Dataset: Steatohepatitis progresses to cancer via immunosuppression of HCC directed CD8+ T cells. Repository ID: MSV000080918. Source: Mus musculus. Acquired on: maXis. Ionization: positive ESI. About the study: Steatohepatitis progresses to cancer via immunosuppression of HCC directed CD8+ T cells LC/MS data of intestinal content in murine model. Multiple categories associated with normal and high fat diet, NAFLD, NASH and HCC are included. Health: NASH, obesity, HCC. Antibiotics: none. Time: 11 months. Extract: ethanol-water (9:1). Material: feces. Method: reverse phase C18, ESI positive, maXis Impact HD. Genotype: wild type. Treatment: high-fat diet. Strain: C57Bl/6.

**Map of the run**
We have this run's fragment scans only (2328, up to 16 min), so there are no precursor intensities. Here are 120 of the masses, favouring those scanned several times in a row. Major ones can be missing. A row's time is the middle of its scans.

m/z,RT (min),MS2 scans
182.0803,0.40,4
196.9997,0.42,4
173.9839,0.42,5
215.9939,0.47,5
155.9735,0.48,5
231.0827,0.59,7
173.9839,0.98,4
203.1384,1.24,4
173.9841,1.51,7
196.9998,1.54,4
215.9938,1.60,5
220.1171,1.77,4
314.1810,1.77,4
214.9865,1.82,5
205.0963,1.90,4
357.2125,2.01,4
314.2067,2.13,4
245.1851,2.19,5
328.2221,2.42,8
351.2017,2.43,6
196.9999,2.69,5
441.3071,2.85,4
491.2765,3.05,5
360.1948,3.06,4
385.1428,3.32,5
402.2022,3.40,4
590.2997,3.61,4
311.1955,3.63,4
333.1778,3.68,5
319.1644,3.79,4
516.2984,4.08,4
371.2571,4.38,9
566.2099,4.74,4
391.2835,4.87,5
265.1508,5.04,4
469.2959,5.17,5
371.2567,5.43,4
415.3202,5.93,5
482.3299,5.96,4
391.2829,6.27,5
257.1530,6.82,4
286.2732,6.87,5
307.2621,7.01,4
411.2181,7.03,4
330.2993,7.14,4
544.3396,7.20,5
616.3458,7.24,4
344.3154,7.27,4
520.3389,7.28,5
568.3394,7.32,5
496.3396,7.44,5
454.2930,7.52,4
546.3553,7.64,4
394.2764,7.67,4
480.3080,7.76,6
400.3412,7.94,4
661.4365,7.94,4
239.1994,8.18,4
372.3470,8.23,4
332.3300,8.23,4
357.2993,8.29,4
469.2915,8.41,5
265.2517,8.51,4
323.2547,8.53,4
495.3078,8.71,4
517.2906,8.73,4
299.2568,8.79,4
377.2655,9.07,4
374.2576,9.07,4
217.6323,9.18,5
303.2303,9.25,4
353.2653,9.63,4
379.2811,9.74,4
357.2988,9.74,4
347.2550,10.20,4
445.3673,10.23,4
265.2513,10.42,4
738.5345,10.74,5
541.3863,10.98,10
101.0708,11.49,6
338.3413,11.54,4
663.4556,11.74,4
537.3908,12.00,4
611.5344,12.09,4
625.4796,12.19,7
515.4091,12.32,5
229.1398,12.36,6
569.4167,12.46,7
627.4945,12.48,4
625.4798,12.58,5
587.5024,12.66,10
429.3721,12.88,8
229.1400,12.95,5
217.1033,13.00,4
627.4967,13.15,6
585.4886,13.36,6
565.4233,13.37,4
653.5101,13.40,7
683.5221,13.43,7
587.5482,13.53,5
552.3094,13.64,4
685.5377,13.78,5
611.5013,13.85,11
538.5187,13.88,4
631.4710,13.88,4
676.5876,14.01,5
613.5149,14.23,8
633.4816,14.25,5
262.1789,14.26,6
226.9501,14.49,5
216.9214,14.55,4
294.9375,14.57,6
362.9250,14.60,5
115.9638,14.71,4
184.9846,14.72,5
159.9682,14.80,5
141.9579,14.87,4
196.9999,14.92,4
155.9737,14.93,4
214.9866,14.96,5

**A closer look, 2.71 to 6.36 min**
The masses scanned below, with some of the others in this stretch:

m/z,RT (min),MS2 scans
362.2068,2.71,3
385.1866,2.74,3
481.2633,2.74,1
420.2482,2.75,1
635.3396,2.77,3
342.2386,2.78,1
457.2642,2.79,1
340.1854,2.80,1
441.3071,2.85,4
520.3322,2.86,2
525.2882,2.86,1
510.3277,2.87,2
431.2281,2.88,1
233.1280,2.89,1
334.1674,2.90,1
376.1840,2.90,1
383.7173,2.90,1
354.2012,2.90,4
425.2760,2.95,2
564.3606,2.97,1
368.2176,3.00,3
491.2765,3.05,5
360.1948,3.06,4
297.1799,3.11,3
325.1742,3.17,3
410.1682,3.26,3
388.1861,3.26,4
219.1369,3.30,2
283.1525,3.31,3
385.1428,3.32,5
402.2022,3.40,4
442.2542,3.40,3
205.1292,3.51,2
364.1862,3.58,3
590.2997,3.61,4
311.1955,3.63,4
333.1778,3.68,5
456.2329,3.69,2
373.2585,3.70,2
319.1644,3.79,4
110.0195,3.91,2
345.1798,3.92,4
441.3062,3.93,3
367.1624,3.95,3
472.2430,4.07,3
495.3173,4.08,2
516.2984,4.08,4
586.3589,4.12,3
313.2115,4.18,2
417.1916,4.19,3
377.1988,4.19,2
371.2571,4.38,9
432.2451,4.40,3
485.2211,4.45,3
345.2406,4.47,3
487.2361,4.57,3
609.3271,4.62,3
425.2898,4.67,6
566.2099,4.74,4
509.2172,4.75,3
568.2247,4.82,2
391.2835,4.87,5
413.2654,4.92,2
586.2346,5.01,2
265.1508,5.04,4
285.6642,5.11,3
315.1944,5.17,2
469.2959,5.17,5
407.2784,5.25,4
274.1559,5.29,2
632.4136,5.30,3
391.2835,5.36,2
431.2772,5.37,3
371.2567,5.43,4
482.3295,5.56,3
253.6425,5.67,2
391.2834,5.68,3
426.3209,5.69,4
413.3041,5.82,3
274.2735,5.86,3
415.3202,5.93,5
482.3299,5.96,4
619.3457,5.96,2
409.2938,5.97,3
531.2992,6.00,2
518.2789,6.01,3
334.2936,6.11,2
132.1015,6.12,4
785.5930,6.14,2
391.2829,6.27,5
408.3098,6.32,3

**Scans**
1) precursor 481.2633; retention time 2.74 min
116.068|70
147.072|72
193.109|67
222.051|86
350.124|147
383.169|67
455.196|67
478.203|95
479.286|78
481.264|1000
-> Ion formula probably C20H42NaO11+. Another ion of the same compound would help confirm this.

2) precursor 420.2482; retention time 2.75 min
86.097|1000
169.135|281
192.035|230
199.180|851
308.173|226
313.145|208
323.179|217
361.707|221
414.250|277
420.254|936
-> No confident match or formula.

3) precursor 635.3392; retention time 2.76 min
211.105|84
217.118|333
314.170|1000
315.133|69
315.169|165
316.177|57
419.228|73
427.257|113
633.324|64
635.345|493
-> Ion formula probably C30H47N6O9+. This scan alone may not settle the call. Confidence 0.73.

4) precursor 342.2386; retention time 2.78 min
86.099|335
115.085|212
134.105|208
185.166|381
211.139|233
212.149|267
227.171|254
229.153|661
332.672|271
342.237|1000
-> Composition C17H32N3O4+; not identified further. This scan alone may not settle the call.

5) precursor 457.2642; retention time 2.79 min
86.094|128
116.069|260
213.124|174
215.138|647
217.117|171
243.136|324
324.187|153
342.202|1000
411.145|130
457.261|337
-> Ion formula probably C21H37N4O7+. Confidence 0.61.

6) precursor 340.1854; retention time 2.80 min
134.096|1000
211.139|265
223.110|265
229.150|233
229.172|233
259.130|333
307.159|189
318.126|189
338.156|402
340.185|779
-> Small ions: 134.096 C9H12N+.

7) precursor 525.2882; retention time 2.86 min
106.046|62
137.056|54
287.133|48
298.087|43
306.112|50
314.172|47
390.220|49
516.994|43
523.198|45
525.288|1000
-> Ion formula probably C22H46NaO12+. Another ion of the same compound would help confirm this.

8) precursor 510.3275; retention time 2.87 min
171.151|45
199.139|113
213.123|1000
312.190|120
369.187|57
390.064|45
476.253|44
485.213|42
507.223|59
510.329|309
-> Peaks explained: 312.190 C15H26N3O4+, 213.123 C10H17N2O3+. Ion formula probably C25H44N5O6+. Confidence 0.70.
Possible structures for C25H43N5O6 [M+H]+ (probability):
- CC(C)CC(N)C(=O)NC(C)C(=O)NC(CC(C)C)C(=O)N1CCCC1C(=O)N1CCCC1C(=O)O: 0.17
- CC(C)C(N)C(=O)NC(C(=O)NC(C(=O)N1CCCC1C(=O)N1CCCC1C(=O)O)C(C)C)C(C)C: 0.09
- CCC(C)C(NC(=O)C(C)N)C(=O)NC(CC(C)C)C(=O)N1CCCC1C(=O)N1CCCC1C(=O)O: 0.08
- CC(C)CC(N)C(=O)NC(CC(C)C)C(=O)NC(C)C(=O)N1CCCC1C(=O)N1CCCC1C(=O)O (in silico): 0.05
- not listed: 0.61

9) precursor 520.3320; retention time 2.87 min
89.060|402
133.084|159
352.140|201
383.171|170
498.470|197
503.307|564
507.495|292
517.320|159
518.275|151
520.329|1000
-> Precursor loses NH3 to 503.307. Ion formula probably C22H50NO12+.

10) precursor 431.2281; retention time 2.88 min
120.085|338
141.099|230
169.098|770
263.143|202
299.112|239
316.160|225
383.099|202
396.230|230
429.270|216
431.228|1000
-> Assigned ions: 299.112 C15H15N4O3+, 263.143 C19H19O+. Ion formula probably C22H31N4O5+.

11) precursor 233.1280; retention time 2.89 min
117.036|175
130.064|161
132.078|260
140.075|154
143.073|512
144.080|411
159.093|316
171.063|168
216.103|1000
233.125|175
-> Assigned product ions: 144.080 C10H10N+, 130.064 C9H8N+. Composition C13H17N2O2+; not identified further.

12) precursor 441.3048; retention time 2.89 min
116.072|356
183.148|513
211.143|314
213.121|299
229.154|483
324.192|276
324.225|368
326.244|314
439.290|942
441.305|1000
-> Ion formula probably C22H41N4O5+. This scan alone may not settle the call.

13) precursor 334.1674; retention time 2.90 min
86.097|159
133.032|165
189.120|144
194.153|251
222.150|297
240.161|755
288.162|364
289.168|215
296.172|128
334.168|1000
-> Precursor loses CH2O2 to 288.162. Likely formula C15H27NO5S ([M+H]+, ion C15H28NO5S+). Confidence 0.88. Likely class: Carboxylic acids and derivatives. This scan alone may not settle the call.
Possible structures for C15H27NO5S [M+H]+ (probability):
- CSCCC(NC(=O)CCCCCCCCC(=O)O)C(=O)O (in silico): 0.13
- not listed: 0.87

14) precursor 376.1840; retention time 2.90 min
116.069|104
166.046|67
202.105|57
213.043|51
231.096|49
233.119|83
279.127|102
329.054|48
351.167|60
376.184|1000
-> Ion formula probably C19H26N3O5+. This scan alone may not settle the call.

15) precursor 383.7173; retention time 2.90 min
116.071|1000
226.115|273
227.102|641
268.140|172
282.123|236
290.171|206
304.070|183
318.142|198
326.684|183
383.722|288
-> Small ions: 116.071 C5H10NO2+.

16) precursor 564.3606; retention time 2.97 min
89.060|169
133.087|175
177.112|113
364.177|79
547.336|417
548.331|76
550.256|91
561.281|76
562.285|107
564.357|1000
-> Ion formula probably C24H54NO13+.

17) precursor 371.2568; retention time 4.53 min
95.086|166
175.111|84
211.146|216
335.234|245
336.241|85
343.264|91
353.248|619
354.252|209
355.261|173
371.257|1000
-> Peaks explained: 353.248 C24H33O2+, 335.234 C24H31O+. Composition C24H35O3+; not identified further. Confidence 1.00. Likely class: Steroids and steroid derivatives. Possibly formed in the source.

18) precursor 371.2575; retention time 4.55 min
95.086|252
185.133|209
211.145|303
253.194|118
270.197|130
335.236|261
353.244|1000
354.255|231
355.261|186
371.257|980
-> Composition C24H35O3+; not identified further. Confidence 0.99. Likely class: Steroids and steroid derivatives. Possibly formed in the source.

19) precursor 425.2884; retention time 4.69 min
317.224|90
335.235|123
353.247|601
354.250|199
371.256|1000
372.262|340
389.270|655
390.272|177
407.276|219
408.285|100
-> Composition C24H41O6+; not identified further. Confidence 1.00. Likely class: Steroids and steroid derivatives.

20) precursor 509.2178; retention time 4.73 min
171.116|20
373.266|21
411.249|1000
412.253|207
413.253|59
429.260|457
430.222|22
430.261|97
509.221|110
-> Likely formula C24H38O8S ([M+Na]+, ion C24H38NaO8S+). Confidence 0.98. Likely class: Steroids and steroid derivatives.
Possible structures for C24H38O8S [M+Na]+ (probability):
- CC(CCC(=O)O)C1CCC2C3C(O)CC4CC(OS(=O)(=O)O)CCC4(C)C3CC(=O)C12C (in silico): 0.13
- CC(CCC(=O)O)C1CCC2C3C(OS(=O)(=O)O)CC4CC(=O)CCC4(C)C3CC(O)C12C: 0.13
- CC(CCC(=O)O)C1CCC2C3C(=O)CC4CC(O)CCC4(C)C3CC(OS(=O)(=O)O)C12C (in silico): 0.03
- not listed: 0.71

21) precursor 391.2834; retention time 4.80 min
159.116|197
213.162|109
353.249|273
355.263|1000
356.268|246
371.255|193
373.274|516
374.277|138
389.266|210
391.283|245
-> Composition C24H39O4+; not identified further. Confidence 1.00. Likely class: Steroids and steroid derivatives.

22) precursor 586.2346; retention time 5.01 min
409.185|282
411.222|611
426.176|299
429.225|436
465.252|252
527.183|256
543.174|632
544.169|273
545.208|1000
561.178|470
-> No confident match or formula.

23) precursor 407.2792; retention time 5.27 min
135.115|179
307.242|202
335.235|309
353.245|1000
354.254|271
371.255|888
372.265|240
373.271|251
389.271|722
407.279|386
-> Likely formula C24H38O5 ([M+H]+, ion C24H39O5+). Confidence 1.00. Likely class: Steroids and steroid derivatives.
Possible structures for C24H38O5 [M+H]+ (probability):
- 7-Ketodeoxycholic acid, CC(CCC(=O)O)C1CCC2C3C(=O)CC4CC(O)CCC4(C)C3CC(O)C12C: 0.13
- 3alpha,12beta-Dihydroxy-11-oxo-5beta-cholan-24-oic Acid, CC(CCC(=O)O)C1CCC2C3CCC4CC(O)CCC4(C)C3C(=O)C(O)C12C: 0.09
- CC(CCC(=O)O)C1CCC2C3C(O)CC4CC(O)CCC4(C)C3C(=O)CC12C: 0.08
- 3alpha,9alpha-Dihydroxy-11-oxo-5beta-cholan-24-oic Acid, CC(CCC(=O)O)C1CCC2C3CCC4CC(O)CCC4(C)C3(O)C(=O)CC12C: 0.08
- CC(CCC(=O)O)C1CCC2C3C(=O)C(O)C4CC(O)CCC4(C)C3CCC12C: 0.07
- not listed: 0.55

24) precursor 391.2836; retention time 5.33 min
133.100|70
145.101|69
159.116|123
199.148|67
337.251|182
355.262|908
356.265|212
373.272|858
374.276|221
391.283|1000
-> Fragment formulas: 373.272 C24H37O3+, 355.262 C24H35O2+, 337.251 C24H33O+, 159.116 C12H15+. Composition C24H39O4+; not identified further. Confidence 1.00. Likely class: Steroids and steroid derivatives.

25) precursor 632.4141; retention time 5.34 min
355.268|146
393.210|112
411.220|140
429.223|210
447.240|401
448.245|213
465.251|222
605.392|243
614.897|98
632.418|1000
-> Fragment formulas: 465.251 C24H30FN8O+, 447.240 C24H28FN8+, 411.220 C28H28FN2+, 393.210 C23H26FN4O+. Formula only (level 4): ion C35H51FN9O+; adduct uncertain.

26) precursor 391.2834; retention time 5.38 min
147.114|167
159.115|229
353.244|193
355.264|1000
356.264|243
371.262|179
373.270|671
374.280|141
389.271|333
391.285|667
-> Composition C24H39O4+; not identified further. Confidence 1.00.

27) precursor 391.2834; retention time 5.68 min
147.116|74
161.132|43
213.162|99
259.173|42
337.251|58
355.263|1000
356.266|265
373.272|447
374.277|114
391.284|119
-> Composition C24H39O4+; not identified further. Confidence 1.00. Likely class: Steroids and steroid derivatives.

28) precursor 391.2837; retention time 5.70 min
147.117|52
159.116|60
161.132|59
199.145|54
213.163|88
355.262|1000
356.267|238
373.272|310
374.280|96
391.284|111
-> Fragments: 373.272 C24H37O3+, 355.262 C24H35O2+, 213.163 C16H21+, 159.116 C12H15+. Composition C24H39O4+; not identified further. Confidence 1.00. Likely class: Steroids and steroid derivatives.

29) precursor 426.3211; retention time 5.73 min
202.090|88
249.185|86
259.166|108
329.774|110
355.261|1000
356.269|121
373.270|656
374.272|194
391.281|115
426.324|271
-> Fragments: 373.270 C24H37O3+, 355.261 C24H35O2+. Composition C24H44NO5+; not identified further. Confidence 1.00. Likely class: Steroids and steroid derivatives.
Possible structures for C24H40O5 [M+NH4]+ (probability):
- cholic acid, CC(CCC(=O)O)C1CCC2C3C(O)CC4CC(O)CCC4(C)C3CC(O)C12C: 0.26
- 1,3,12-Trihydroxycholan-24-oic acid, CC(CCC(=O)O)C1CCC2C3CCC4CC(O)CC(O)C4(C)C3CC(O)C12C: 0.05
- CC(CCC(=O)O)C1CC(O)C2C3CCC4CC(O)CCC4(C)C3C(O)CC12C: 0.04
- avicholic acid, CC(CCC(=O)O)C1C(O)CC2C3C(O)CC4CC(O)CCC4(C)C3CCC21C: 0.03
- not listed: 0.62

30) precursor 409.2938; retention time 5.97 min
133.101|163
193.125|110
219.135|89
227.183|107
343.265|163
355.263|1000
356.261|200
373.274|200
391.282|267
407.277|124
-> Composition C24H41O5+; not identified further. Confidence 1.00.

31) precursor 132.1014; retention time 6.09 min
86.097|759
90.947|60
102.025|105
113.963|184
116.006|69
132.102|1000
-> Likely formula C6H13NO2 ([M+H]+, ion C6H14NO2+). Confidence 0.96. Likely class: Carboxylic acids and derivatives.

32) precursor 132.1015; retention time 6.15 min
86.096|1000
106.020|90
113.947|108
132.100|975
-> Likely formula C6H13NO2 ([M+H]+, ion C6H14NO2+). Confidence 0.98. Likely class: Carboxylic acids and derivatives.

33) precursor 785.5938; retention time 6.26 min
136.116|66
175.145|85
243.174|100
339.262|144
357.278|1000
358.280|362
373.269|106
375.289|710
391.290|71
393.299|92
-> Composition C48H81O8+; not identified further. Confidence 0.97.

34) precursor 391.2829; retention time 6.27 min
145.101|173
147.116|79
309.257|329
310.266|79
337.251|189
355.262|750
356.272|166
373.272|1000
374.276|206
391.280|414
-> Tentative: 12-Ketolithocholic acid (C24H38O4, [M+H]+), CC(CCC(=O)O)C1CCC2C3CCC4CC(O)CCC4(C)C3CC(=O)C12C, or a close isomer. Compound class: Lipids and lipid-like molecules > Steroids and steroid derivatives.

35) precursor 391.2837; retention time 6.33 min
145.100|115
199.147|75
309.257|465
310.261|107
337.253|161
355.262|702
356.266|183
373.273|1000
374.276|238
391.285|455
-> Fragment formulas: 373.273 C24H37O3+, 355.262 C24H35O2+, 337.253 C24H33O+, 309.257 C23H33+. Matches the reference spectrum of 12-Ketolithocholic acid. Formula C24H38O4, ion [M+H]+, structure CC(CCC(=O)O)C1CCC2C3CCC4CC(O)CCC4(C)C3CC(=O)C12C.

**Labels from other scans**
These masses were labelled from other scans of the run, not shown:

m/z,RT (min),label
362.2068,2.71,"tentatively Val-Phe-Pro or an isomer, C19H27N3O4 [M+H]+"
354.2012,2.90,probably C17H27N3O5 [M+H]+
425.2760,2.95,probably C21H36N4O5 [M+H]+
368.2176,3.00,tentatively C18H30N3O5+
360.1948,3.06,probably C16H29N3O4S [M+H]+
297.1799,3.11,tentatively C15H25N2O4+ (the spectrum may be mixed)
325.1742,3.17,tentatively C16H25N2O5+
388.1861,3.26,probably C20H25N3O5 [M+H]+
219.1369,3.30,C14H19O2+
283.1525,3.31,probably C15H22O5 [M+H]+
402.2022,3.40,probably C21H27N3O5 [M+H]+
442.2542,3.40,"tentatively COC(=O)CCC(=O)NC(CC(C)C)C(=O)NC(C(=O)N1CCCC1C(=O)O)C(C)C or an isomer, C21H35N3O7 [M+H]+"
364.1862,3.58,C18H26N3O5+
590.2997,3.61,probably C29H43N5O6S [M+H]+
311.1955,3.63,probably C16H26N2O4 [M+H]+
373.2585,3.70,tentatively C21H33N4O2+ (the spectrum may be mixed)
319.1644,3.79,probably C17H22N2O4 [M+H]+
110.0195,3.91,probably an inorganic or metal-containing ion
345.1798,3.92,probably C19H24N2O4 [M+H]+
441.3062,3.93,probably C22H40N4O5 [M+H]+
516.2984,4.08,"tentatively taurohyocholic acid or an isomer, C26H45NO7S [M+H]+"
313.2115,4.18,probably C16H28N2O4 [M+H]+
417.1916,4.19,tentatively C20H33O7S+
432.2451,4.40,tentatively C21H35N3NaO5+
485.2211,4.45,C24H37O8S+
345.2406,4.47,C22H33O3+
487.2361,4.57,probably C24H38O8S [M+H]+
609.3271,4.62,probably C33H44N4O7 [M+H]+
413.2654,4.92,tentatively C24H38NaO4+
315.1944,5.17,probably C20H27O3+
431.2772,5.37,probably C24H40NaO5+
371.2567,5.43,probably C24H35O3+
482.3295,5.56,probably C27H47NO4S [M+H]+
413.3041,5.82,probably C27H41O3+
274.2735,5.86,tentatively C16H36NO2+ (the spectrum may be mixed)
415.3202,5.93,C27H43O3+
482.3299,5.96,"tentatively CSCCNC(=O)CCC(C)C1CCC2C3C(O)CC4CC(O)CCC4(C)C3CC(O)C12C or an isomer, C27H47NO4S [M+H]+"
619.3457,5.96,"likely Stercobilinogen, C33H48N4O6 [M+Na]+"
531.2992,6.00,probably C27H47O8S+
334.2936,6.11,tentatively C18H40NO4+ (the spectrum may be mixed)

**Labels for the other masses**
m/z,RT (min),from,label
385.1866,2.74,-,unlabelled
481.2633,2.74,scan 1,tentatively C20H42NaO11+
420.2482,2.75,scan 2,unlabelled
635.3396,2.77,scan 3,tentatively C30H47N6O9+
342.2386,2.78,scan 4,probably C17H32N3O4+
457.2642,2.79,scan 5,tentatively C21H37N4O7+
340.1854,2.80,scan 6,unlabelled
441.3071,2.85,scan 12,tentatively C22H41N4O5+
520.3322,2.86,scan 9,tentatively C22H50NO12+
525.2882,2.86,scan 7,tentatively C22H46NaO12+
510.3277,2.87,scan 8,tentatively C25H44N5O6+
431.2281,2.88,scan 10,tentatively C22H31N4O5+
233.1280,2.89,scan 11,probably C13H17N2O2+
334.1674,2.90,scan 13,probably C15H27NO5S [M+H]+
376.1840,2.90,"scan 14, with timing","tentatively C19H26N3O5+, though it may just be [M+Na]+ of the molecule that gives 354.2012 (C17H27N3O5)"
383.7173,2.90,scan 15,unlabelled
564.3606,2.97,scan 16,tentatively C24H54NO13+
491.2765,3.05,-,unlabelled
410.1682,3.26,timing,probably [M+Na]+ of the molecule that gives 388.1861 (C20H25N3O5)
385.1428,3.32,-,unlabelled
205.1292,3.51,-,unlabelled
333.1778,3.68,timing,probably [M+Na]+ of the molecule that gives 311.1955 (C16H26N2O4)
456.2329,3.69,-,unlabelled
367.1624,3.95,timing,probably [M+Na]+ of the molecule that gives 345.1798 (C19H24N2O4)
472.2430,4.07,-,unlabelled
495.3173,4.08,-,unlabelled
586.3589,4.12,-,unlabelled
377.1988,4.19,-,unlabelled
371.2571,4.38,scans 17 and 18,C24H35O3+
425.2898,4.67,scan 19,C24H41O6+
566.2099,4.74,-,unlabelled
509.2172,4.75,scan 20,probably C24H38O8S [M+Na]+
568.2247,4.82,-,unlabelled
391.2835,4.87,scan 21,C24H39O4+
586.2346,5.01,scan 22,unlabelled
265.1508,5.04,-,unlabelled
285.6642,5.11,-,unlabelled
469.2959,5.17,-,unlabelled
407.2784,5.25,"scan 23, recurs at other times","probably C24H38O5 [M+H]+ (perhaps background, or a peak's tail)"
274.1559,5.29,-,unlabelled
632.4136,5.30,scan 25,C35H51FN9O+
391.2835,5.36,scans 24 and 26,C24H39O4+
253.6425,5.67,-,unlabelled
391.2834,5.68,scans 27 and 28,C24H39O4+
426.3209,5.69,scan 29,C24H44NO5+
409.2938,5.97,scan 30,C24H41O5+
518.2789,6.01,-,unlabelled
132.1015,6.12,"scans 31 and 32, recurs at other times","probably C6H13NO2 [M+H]+ (perhaps background, or a peak's tail)"
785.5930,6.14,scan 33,C48H81O8+
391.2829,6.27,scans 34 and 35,"putatively 12-Ketolithocholic acid, C24H38O4 [M+H]+"
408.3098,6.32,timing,probably [M+NH4]+ of the molecule that gives 391.2829 (putatively 12-Ketolithocholic acid)

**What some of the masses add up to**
- At 3.26 min, 2 masses probably come from one molecule, C20H25N3O5: 388.1861 [M+H]+ and 410.1682 [M+Na]+.
- At 3.63 min, 2 masses probably come from one molecule, C16H26N2O4: 311.1955 [M+H]+ and 333.1778 [M+Na]+.
- At 3.92 min, 2 masses probably come from one molecule, C19H24N2O4: 345.1798 [M+H]+ and 367.1624 [M+Na]+.
- At 6.27 min, 2 masses probably come from one molecule, putatively 12-Ketolithocholic acid (C24H38O4): 391.2829 [M+H]+ and 408.3098 [M+NH4]+.